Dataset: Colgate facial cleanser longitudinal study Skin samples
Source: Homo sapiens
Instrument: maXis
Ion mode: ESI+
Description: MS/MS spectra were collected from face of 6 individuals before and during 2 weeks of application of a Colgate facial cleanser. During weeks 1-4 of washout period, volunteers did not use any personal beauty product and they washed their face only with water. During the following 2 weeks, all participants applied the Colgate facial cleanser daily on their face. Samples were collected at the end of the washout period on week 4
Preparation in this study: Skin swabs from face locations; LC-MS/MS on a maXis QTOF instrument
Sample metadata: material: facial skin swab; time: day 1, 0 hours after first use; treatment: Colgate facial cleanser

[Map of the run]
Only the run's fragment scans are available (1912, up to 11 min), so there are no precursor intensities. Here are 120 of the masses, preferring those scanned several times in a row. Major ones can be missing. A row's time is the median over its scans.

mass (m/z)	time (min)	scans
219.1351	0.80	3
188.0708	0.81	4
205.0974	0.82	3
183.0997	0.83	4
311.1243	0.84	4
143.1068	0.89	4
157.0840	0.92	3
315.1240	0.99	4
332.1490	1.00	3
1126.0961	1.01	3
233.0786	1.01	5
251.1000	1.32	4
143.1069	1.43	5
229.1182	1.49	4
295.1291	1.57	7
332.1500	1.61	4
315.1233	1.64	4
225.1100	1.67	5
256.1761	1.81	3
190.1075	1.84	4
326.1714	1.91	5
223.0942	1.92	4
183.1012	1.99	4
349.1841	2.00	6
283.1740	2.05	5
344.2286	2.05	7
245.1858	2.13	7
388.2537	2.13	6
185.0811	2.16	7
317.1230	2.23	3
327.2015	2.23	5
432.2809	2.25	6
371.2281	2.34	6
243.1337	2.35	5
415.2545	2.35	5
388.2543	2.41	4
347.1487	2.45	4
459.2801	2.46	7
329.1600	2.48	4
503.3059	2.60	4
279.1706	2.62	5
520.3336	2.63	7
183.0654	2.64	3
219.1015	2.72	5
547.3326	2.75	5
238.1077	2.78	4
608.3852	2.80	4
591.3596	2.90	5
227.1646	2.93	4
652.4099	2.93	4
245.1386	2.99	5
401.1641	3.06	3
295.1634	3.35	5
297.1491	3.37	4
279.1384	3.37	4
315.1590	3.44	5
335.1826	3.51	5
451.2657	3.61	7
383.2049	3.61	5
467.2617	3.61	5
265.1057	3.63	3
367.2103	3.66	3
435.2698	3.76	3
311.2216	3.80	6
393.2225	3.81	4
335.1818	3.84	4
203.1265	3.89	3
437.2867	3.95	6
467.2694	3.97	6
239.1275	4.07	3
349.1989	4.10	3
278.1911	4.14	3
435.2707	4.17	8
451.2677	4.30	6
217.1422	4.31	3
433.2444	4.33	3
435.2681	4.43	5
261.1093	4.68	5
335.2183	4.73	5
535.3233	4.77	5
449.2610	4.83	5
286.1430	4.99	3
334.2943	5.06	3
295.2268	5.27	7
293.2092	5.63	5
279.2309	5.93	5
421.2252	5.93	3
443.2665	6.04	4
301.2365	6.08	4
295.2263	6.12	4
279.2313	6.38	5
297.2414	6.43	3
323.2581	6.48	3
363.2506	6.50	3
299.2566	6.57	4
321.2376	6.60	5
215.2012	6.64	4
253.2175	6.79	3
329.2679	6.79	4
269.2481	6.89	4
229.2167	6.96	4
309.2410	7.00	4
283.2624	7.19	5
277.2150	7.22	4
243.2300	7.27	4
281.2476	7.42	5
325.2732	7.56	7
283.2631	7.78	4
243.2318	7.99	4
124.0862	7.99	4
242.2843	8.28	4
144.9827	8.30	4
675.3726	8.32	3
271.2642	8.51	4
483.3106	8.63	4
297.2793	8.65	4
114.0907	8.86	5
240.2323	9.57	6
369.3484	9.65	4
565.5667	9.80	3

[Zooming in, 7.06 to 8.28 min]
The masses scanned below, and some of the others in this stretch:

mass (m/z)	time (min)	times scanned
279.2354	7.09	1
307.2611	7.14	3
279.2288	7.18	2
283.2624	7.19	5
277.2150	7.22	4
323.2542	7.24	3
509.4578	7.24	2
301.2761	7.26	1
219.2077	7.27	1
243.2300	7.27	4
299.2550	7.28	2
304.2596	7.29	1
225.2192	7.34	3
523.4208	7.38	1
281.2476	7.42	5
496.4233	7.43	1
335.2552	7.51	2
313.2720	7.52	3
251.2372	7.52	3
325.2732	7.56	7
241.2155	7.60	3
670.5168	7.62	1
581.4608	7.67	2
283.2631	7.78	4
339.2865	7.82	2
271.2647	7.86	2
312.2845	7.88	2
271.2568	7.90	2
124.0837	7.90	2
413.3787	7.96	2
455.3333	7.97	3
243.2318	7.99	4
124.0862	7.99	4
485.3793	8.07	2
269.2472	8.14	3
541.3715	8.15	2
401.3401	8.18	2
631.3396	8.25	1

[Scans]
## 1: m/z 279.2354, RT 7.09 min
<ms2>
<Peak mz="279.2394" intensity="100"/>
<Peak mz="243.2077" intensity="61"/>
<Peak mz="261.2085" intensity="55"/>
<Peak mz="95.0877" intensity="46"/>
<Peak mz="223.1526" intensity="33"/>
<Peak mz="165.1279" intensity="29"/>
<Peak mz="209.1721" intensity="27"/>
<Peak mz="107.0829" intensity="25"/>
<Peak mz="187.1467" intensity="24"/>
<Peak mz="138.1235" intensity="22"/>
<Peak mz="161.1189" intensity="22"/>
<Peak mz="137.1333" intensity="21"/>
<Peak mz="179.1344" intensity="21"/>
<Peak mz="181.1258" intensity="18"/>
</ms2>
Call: No confident match or formula.

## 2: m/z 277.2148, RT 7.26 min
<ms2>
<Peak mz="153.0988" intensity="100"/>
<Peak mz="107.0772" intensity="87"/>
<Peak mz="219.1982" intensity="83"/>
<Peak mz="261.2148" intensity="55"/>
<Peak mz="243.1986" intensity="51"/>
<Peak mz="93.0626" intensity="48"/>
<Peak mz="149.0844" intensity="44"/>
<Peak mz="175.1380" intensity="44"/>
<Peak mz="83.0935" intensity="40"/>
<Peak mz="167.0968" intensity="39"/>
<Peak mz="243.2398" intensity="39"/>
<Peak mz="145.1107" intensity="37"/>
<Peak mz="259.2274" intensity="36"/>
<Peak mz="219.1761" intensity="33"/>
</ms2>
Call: Ion formula probably C18H29O2+. A better scan would help confirm this. Some main peaks are unassigned, so the spectrum may be mixed.

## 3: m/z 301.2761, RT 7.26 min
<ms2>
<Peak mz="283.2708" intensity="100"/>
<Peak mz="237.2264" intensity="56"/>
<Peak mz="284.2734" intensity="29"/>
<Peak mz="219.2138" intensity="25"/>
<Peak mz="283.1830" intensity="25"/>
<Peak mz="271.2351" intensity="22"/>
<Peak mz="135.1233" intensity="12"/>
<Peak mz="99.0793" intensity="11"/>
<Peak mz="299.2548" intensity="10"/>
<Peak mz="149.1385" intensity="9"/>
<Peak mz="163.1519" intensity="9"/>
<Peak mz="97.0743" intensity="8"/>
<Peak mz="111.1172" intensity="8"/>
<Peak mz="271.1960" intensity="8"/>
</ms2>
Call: Low-mass fragments fit 111.1172 C8H15+.

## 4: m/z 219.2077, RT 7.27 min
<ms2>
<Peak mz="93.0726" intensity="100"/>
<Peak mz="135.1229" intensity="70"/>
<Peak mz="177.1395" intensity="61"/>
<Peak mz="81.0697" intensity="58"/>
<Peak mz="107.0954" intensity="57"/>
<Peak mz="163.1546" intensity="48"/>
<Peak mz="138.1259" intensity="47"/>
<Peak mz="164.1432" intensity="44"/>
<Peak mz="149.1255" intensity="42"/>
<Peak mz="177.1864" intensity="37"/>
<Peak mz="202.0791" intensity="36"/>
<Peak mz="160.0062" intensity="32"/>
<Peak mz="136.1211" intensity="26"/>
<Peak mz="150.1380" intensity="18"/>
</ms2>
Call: Unknown.

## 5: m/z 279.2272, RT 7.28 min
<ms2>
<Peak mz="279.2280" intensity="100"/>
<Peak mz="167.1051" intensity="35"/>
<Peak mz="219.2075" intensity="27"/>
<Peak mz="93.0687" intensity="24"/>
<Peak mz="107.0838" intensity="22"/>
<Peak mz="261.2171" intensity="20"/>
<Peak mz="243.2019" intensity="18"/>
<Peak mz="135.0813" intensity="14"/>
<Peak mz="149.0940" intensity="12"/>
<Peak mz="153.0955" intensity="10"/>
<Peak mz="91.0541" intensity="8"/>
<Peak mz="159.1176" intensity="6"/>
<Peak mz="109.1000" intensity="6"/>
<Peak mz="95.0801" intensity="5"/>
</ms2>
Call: Formula candidates: C13H31N2O4+, score 0.20. Losses from the precursor: H2O to 261.2171, C2H4O2 to 219.2075.

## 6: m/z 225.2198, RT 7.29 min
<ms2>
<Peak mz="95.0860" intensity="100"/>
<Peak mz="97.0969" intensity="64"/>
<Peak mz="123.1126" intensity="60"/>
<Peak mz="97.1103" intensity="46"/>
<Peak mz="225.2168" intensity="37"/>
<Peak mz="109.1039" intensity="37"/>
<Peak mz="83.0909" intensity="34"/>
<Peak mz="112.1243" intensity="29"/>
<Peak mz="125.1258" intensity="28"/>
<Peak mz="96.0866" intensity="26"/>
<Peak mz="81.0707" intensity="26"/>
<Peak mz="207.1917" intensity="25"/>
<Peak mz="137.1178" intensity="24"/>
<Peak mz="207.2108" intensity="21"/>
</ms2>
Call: Ion formula probably C15H29O+. Some main peaks are unassigned, so the spectrum may be mixed.

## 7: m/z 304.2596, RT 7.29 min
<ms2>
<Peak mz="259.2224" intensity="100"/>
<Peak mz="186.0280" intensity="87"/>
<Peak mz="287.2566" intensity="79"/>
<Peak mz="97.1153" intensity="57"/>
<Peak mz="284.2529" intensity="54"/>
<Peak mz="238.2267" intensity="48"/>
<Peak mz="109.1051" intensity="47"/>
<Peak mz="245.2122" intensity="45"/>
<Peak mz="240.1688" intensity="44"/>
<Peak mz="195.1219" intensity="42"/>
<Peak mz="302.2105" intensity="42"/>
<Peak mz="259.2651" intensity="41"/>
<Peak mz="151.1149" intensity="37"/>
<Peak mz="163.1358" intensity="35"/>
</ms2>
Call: Composition C18H35NNaO+; not identified further. This ion alone may not settle the call.

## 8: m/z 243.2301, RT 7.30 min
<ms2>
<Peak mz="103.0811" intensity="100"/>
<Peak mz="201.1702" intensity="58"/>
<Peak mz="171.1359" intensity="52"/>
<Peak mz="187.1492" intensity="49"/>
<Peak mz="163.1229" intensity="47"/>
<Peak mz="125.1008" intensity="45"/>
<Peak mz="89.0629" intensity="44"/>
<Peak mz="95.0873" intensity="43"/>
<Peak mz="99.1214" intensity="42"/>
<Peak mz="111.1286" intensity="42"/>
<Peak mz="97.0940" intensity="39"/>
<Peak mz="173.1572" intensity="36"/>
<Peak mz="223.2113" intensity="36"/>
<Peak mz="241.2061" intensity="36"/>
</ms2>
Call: Unknown.

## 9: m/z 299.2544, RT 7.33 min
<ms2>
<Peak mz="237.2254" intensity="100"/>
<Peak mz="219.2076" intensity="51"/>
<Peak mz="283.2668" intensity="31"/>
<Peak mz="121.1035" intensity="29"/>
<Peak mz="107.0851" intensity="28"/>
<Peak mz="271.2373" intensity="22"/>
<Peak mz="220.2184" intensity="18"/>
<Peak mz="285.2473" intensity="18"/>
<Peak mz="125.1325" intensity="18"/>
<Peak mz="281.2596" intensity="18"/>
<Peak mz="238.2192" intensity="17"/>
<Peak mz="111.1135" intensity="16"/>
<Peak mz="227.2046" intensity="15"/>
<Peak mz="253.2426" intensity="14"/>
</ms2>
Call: No annotation.

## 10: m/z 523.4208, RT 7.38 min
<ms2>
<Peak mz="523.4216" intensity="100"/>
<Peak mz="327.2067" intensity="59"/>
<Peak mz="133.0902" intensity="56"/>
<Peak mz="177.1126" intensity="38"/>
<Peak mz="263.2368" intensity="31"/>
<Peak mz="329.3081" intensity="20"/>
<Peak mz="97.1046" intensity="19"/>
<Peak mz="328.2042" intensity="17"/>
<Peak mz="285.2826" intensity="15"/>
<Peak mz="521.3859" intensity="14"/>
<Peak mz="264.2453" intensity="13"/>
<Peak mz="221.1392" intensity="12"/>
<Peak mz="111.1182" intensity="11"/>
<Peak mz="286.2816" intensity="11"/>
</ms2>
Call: Ion formula probably C28H59O8+.

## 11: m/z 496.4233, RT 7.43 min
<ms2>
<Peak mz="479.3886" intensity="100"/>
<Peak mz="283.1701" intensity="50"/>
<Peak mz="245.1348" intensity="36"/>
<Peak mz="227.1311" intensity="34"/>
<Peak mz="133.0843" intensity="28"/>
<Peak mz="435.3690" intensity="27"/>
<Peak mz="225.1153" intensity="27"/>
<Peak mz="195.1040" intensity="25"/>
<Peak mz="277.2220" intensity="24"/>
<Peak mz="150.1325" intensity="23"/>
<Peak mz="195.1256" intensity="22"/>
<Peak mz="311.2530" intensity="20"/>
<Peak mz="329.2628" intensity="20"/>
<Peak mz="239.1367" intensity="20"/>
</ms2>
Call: Ion formula probably C26H58NO7+. A better scan would help confirm this. Some main peaks are unassigned, so the spectrum may be mixed.

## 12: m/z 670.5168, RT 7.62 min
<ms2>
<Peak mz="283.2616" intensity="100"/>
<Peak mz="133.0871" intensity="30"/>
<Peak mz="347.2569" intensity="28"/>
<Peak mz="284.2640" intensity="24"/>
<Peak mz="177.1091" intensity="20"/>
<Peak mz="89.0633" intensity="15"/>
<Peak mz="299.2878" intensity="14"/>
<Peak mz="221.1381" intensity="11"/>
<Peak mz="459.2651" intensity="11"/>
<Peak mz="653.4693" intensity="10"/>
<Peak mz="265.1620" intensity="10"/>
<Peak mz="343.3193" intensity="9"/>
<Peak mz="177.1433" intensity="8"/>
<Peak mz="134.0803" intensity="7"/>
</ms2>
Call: C35H73O11+; most likely C35H72O11 as [M+H]+. No structure assigned. What was isolated is the M+1 isotope of that ion. (p = 0.74)

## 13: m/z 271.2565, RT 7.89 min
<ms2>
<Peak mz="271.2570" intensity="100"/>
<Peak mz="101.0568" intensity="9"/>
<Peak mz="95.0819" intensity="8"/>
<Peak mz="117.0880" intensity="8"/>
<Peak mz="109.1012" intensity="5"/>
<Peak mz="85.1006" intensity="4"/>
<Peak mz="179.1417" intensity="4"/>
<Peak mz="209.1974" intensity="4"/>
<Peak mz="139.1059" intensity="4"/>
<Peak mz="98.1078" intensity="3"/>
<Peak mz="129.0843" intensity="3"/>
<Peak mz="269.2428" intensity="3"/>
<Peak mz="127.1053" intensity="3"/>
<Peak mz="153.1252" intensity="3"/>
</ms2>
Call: No annotation.

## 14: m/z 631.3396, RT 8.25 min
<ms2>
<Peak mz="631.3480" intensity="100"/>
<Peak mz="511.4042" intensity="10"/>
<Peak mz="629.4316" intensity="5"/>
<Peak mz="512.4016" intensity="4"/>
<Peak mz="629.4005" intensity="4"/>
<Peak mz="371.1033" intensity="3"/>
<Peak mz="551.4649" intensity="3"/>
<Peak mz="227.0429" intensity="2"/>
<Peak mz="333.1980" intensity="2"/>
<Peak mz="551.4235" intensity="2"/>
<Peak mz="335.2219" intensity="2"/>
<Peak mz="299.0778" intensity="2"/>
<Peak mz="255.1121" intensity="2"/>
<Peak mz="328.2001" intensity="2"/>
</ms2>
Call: No confident match or formula.

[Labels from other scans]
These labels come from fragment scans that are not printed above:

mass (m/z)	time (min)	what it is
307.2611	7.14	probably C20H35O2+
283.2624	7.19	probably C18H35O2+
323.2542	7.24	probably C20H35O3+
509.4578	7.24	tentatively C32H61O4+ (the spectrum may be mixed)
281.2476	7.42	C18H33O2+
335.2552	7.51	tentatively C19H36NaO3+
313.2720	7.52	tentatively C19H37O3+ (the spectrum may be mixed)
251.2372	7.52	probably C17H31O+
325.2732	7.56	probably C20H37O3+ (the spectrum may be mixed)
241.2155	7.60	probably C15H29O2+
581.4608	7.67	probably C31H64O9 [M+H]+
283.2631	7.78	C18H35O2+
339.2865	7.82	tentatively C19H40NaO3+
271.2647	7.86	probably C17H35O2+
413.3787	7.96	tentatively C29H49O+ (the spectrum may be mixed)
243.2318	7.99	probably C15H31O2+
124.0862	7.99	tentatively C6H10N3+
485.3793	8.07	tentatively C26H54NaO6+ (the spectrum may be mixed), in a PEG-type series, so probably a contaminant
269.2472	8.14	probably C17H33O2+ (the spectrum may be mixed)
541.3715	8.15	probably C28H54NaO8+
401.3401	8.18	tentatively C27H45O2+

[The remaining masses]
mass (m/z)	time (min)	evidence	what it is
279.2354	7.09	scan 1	unknown
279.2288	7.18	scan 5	unknown
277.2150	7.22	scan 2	tentatively C18H29O2+ (the spectrum may be mixed)
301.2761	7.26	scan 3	unknown
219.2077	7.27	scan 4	unknown
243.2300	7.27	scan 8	unknown
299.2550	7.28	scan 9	unknown
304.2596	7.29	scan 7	probably C18H35NNaO+
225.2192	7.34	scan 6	tentatively C15H29O+ (the spectrum may be mixed)
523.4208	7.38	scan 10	tentatively C28H59O8+
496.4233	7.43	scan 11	tentatively C26H58NO7+ (the spectrum may be mixed)
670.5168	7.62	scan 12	perhaps an isotope peak of C35H73O11+
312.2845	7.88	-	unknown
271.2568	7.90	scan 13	unknown
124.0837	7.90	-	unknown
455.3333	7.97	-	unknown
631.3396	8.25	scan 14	unknown